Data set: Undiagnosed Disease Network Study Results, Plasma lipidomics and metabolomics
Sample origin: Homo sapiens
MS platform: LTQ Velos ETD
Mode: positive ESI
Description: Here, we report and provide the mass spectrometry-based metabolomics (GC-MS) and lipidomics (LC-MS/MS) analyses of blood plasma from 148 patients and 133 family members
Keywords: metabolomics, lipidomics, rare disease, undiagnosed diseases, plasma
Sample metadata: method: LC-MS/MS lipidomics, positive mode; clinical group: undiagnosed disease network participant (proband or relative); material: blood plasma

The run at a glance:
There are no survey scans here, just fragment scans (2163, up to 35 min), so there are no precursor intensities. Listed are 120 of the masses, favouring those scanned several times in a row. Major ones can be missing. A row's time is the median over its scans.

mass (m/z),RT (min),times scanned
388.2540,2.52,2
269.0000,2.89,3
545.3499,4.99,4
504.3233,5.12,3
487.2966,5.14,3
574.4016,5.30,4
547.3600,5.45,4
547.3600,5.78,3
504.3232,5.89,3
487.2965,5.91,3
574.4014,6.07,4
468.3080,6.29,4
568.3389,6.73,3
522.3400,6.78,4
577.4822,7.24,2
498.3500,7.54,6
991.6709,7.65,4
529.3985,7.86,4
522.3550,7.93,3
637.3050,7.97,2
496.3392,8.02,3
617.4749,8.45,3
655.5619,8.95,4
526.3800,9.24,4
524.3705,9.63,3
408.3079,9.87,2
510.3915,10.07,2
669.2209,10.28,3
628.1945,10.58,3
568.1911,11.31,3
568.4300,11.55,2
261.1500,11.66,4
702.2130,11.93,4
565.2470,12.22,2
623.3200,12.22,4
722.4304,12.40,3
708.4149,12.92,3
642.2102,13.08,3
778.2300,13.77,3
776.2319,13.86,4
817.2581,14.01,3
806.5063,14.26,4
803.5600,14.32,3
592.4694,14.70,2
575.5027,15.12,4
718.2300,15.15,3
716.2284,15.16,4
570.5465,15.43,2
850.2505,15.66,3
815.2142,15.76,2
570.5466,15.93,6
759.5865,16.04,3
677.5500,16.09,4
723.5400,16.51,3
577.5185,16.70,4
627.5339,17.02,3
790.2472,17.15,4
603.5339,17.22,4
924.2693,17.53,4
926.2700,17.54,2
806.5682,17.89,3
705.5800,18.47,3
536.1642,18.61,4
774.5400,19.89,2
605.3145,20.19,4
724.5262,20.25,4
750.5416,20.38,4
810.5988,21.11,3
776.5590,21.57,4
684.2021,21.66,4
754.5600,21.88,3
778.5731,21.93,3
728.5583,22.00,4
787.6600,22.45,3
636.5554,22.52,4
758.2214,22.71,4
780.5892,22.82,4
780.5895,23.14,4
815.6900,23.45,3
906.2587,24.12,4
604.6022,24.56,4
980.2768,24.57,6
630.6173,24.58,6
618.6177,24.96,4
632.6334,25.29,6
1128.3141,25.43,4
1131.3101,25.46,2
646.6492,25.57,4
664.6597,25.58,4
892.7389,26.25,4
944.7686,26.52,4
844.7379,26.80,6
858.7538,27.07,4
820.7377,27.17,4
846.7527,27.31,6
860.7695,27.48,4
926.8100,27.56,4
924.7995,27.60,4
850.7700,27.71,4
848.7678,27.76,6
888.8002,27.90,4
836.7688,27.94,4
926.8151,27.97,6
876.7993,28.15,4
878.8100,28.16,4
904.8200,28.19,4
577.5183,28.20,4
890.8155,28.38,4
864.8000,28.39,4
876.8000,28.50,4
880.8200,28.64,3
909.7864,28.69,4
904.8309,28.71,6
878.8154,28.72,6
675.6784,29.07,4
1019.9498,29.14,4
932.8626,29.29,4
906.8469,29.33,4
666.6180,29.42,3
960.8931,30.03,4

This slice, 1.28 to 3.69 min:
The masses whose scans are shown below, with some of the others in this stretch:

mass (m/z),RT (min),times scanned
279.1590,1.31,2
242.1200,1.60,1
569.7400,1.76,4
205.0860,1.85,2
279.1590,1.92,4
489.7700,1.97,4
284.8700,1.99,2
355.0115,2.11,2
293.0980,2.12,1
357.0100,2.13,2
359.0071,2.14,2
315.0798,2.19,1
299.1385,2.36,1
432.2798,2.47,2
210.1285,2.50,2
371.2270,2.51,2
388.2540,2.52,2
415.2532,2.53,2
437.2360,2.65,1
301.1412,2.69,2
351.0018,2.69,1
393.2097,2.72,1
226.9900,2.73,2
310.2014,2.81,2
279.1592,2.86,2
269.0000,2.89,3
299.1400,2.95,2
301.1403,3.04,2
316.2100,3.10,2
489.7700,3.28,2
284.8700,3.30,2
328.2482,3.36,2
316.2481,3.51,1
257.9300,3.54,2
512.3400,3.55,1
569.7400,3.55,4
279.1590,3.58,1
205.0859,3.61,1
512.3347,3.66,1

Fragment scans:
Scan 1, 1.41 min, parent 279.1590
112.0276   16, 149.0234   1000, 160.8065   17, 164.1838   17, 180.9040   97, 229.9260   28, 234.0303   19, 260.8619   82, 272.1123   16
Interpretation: Ion C16H23O4+, likely [M+H]+ of C16H22O4; structure open.
Assigned peaks: 149.0234 = C8H5O3+

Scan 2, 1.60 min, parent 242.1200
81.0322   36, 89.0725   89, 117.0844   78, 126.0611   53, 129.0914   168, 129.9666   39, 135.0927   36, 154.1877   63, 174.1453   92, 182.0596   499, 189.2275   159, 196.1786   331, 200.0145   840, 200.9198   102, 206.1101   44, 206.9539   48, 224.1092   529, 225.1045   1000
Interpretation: Ion formula probably C12H20NO2S+. This scan alone may not settle the call. Much of the strong signal is not assigned to this ion.

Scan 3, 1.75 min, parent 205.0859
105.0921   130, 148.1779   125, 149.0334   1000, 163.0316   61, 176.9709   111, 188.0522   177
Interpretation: Ion formula probably C12H13O3+. This scan alone may not settle the call. Much of the strong signal is not assigned to this ion.

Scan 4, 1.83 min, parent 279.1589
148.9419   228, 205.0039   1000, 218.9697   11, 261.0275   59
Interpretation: Ion formula probably C16H23O4+. Much of the strong signal is not assigned to this ion.

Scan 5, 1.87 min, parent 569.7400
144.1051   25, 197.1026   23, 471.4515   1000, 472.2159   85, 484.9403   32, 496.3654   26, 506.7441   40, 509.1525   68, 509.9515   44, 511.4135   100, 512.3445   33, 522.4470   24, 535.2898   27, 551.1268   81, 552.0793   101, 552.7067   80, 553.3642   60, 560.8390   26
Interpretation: Likely inorganic or metal-containing ion. This scan alone may not settle the call.

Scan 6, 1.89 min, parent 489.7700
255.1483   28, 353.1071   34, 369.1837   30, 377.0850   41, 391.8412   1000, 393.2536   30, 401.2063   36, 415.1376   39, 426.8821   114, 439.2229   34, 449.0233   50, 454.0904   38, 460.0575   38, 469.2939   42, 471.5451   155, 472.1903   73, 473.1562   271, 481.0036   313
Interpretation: Likely inorganic or metal-containing ion. This scan alone may not settle the call.

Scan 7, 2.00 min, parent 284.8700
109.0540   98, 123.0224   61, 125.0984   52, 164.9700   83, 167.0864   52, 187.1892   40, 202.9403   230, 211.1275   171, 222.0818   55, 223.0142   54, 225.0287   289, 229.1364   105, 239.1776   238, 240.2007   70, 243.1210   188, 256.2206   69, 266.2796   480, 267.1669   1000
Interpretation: Likely inorganic or metal-containing ion. This scan alone may not settle the call.

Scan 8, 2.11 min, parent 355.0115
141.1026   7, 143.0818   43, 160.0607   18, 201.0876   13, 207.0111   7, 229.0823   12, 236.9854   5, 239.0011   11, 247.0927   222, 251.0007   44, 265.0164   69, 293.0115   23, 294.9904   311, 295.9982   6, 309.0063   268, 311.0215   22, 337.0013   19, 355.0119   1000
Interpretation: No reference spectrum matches. No formula scored well. Neutral losses: CH2O2 to 309.0063, C2H4O2 to 294.9904. Low-mass fragments fit 143.0818 C6H11N2O2+.

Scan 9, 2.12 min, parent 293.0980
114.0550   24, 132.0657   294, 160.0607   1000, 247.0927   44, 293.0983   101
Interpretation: EDTA, O=C(O)CN(CCN(CC(=O)O)CC(=O)O)CC(=O)O; C10H16N2O8, [M+H]+. No standard was run. Likely class: Carboxylic acids and derivatives.
Possible structures for C10H16N2O8 [M+H]+ (probability): EDTA, O=C(O)CN(CCN(CC(=O)O)CC(=O)O)CC(=O)O (94%); something else (6%)
Assigned peaks: 132.0657 = C5H10NO3+; 160.0607 = C6H10NO4+ from *CCN(CC(=O)O)CC(=O)O; 247.0927 = C9H15N2O6+ (CH2O2 lost); 293.0983 = C10H17N2O8+ precursor

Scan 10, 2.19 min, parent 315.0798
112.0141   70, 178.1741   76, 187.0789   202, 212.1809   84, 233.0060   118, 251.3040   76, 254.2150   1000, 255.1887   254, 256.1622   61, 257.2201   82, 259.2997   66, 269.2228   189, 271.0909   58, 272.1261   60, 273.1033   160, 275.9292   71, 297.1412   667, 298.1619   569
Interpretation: Elutes with scan 9, and the two masses fit one molecule, C10H16N2O8, as [M+H]+ there and [M+Na]+ here. That would make the ion C10H16N2NaO8+.

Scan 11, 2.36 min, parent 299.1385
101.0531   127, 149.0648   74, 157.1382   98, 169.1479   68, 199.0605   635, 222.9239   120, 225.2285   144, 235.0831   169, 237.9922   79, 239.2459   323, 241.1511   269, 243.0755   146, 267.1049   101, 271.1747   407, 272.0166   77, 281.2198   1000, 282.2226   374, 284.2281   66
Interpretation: Ion formula probably C17H19N2O3+. This scan alone may not settle the call. Much of the strong signal is not assigned to this ion.

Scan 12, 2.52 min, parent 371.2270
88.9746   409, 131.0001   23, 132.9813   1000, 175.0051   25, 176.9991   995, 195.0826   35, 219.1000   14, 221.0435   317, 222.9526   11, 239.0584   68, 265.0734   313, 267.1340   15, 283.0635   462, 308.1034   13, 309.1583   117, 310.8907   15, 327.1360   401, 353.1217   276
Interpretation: Composition C16H35O9+; not identified further. This scan alone may not settle the call. Much of the strong signal is not assigned to this ion.

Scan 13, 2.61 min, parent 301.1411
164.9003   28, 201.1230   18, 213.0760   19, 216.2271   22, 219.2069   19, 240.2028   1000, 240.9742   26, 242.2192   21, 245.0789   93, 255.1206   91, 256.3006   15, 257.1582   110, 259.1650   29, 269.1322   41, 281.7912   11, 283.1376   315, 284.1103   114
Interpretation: Ion formula probably C16H22NaO4+. This ion alone may not settle the call. Much of the strong signal is not assigned to this ion.

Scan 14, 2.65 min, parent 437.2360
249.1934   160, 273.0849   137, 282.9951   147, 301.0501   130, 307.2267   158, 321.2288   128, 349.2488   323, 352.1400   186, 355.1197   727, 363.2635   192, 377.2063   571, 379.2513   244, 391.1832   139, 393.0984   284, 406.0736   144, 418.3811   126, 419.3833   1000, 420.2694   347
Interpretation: Ion formula probably C18H38NaO10+. This ion alone may not settle the call.

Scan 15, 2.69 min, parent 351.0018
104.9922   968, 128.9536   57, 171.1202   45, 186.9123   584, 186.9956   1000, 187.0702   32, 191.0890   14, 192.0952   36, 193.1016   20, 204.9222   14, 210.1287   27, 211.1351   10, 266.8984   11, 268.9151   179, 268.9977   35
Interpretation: Likely salt cluster ion: C8H12O8Na5+.

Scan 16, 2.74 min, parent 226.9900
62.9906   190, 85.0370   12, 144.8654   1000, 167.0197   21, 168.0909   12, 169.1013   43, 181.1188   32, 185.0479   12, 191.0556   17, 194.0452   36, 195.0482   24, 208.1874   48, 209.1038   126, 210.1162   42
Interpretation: Likely inorganic or metal-containing ion. This scan alone may not settle the call.

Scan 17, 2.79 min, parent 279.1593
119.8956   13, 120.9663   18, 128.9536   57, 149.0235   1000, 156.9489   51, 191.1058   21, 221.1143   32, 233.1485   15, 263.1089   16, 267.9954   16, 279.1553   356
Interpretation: Ion C16H23O4+, likely [M+H]+ of C16H22O4; structure open. This scan alone may not settle the call.
Possible structures for C16H22O4 [M+H]+ (probability): Dibutyl phthalate, CCCCOC(=O)c1ccccc1C(=O)OCCCC (27%); Diisobutyl phthalate, CC(C)COC(=O)c1ccccc1C(=O)OCC(C)C (6%); Octyl hydrogen phthalate, CCCCCCCCOC(=O)c1ccccc1C(=O)O (5%); something else (62%)
Assigned peaks: 149.0235 = C8H5O3+

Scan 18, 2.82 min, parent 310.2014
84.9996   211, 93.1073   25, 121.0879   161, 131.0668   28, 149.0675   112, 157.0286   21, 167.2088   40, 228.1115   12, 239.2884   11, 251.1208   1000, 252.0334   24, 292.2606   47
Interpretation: Ion formula probably C17H28NO4+. This scan alone may not settle the call. Much of the strong signal is not assigned to this ion.

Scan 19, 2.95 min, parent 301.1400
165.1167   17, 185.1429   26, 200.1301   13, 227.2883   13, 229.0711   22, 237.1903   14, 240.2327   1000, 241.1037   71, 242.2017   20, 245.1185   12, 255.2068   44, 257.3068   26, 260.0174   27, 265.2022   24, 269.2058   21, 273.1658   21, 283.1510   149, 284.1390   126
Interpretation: Ion formula probably C16H22NaO4+. This scan alone may not settle the call. Much of the strong signal is not assigned to this ion.

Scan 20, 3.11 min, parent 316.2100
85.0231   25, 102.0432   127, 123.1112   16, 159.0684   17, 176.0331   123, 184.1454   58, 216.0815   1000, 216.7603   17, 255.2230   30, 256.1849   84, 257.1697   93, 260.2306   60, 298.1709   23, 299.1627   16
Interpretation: Composition C16H30NO5+; not identified further. This scan alone may not settle the call. Much of the strong signal is not assigned to this ion.

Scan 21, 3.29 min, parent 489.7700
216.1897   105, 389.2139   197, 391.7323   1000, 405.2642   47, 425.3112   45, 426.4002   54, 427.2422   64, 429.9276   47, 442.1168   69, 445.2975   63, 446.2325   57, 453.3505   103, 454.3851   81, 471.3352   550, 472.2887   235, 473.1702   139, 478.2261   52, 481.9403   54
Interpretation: Likely inorganic or metal-containing ion. This scan alone may not settle the call.

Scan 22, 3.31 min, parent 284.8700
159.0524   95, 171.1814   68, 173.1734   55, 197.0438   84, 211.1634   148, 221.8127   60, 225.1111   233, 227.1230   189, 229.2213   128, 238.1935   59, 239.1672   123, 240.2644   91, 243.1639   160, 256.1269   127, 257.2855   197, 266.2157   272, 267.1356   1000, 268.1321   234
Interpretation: Likely inorganic or metal-containing ion. This scan alone may not settle the call.

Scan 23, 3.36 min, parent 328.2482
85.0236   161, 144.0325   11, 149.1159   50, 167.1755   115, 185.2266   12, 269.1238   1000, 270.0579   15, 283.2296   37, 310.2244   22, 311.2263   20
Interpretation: Composition C18H34NO4+; not identified further. This scan alone may not settle the call. Much of the strong signal is not assigned to this ion.

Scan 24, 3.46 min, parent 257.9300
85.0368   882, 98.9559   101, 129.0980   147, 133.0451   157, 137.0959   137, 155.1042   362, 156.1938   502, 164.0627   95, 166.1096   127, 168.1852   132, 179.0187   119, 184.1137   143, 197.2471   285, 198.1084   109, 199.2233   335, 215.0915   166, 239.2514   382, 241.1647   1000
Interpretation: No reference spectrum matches. No formula scored well.

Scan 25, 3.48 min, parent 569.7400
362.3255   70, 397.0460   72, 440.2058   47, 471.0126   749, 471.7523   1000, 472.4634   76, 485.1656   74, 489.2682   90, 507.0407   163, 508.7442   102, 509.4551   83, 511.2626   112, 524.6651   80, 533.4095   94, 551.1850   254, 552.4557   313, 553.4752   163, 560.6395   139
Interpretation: Likely inorganic or metal-containing ion. This scan alone may not settle the call.

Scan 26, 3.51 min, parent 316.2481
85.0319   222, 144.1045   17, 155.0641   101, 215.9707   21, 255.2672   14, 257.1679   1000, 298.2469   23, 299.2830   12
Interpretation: Composition C17H34NO4+; not identified further. Much of the strong signal is not assigned to this ion.

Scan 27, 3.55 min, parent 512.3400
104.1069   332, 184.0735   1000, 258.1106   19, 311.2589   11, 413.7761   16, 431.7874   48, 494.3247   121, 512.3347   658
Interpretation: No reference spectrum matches. Tentative formulas, best first: C28H50NO5S+ 0.23. Low-mass fragments fit 104.1069 C5H14NO+. Often a marker: 104.1069 (choline); isomers are possible.

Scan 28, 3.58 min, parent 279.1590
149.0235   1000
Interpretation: Ion C16H23O4+, likely [M+H]+ of C16H22O4; structure open. Likely class: Benzene and substituted derivatives. This scan alone may not settle the call.
Possible structures for C16H22O4 [M+H]+ (probability): Dibutyl phthalate, CCCCOC(=O)c1ccccc1C(=O)OCCCC (21%); Diisobutyl phthalate, CC(C)COC(=O)c1ccccc1C(=O)OCC(C)C (6%); Octyl hydrogen phthalate, CCCCCCCCOC(=O)c1ccccc1C(=O)O (5%); something else (68%)
Assigned peaks: 149.0235 = C8H5O3+

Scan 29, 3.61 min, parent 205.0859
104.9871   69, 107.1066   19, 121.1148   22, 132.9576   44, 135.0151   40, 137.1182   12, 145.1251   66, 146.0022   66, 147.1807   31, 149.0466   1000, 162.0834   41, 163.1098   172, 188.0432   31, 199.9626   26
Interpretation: Ion formula probably C12H13O3+. This scan alone may not settle the call. Much of the strong signal is not assigned to this ion.

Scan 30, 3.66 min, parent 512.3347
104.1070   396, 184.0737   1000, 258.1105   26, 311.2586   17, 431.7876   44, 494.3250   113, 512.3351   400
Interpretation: Tentatively the lipid LPC 16:0;O (C24H50NO8P, [M+H]+).
Assigned peaks: 104.1070 = C5H14NO+; 184.0737 = C5H15NO4P+; 494.3250 = C24H49NO7P+ (H2O lost); 512.3351 = C24H51NO8P+ precursor

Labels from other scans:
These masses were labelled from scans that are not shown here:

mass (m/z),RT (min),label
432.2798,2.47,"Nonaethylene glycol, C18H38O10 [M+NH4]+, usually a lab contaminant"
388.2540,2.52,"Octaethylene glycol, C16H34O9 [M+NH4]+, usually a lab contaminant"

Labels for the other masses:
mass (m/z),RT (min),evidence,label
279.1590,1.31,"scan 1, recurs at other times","probably C16H22O4 [M+H]+ (perhaps background, or a peak's tail)"
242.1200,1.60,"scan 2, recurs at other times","tentatively C12H20NO2S+ (the spectrum may be mixed) (perhaps background, or a peak's tail)"
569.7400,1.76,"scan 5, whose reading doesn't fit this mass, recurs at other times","unknown (perhaps background, or a peak's tail)"
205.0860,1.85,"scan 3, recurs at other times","tentatively C12H13O3+ (the spectrum may be mixed) (perhaps background, or a peak's tail)"
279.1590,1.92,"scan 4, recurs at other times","tentatively C16H23O4+ (the spectrum may be mixed) (perhaps background, or a peak's tail)"
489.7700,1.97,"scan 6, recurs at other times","probably an inorganic or metal-containing ion (perhaps background, or a peak's tail)"
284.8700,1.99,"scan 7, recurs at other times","probably an inorganic or metal-containing ion (perhaps background, or a peak's tail)"
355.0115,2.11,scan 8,unknown
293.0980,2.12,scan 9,"EDTA, C10H16N2O8 [M+H]+, usually a lab contaminant"
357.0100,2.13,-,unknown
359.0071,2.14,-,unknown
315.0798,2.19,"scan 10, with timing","probably [M+Na]+ of the molecule that gives 293.0980 (EDTA), usually a lab contaminant"
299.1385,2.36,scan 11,tentatively C17H19N2O3+ (the spectrum may be mixed)
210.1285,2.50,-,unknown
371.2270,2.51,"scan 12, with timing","probably [M+H]+ of the molecule that gives 388.2540 (Octaethylene glycol), usually a lab contaminant"
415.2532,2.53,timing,"probably [M+H]+ of the molecule that gives 432.2798 (Nonaethylene glycol), usually a lab contaminant"
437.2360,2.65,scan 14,tentatively C18H38NaO10+
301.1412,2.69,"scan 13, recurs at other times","tentatively C16H22NaO4+ (the spectrum may be mixed) (perhaps background, or a peak's tail)"
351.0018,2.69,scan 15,probably a salt cluster ion
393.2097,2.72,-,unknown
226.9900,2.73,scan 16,probably an inorganic or metal-containing ion
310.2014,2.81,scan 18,tentatively C17H28NO4+ (the spectrum may be mixed)
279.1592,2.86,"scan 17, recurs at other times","probably C16H22O4 [M+H]+ (perhaps background, or a peak's tail)"
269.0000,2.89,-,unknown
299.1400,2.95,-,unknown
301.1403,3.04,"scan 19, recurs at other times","tentatively C16H22NaO4+ (the spectrum may be mixed) (perhaps background, or a peak's tail)"
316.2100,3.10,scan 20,probably C16H30NO5+ (the spectrum may be mixed)
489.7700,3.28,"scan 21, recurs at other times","probably an inorganic or metal-containing ion (perhaps background, or a peak's tail)"
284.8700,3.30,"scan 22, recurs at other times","probably an inorganic or metal-containing ion (perhaps background, or a peak's tail)"
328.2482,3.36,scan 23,probably C18H34NO4+ (the spectrum may be mixed)
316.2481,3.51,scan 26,probably C17H34NO4+ (the spectrum may be mixed)
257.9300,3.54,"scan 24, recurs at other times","unknown (perhaps background, or a peak's tail)"
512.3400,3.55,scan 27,unknown
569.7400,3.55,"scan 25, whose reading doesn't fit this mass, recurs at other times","unknown (perhaps background, or a peak's tail)"
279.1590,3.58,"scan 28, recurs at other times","probably C16H22O4 [M+H]+ (perhaps background, or a peak's tail)"
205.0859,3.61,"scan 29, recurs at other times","tentatively C12H13O3+ (the spectrum may be mixed) (perhaps background, or a peak's tail)"
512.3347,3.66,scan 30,"tentatively LPC 16:0;O, C24H50NO8P [M+H]+"

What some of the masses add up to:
- At 2.12 min, 2 masses probably come from one molecule, EDTA (C10H16N2O8), usually a lab contaminant: 293.0980 [M+H]+ and 315.0798 [M+Na]+.
- At 2.47 min, 2 masses probably come from one molecule, Nonaethylene glycol (C18H38O10), usually a lab contaminant: 432.2798 [M+NH4]+ and 415.2532 [M+H]+.
- At 2.52 min, 2 masses probably come from one molecule, Octaethylene glycol (C16H34O9), usually a lab contaminant: 388.2540 [M+NH4]+ and 371.2270 [M+H]+.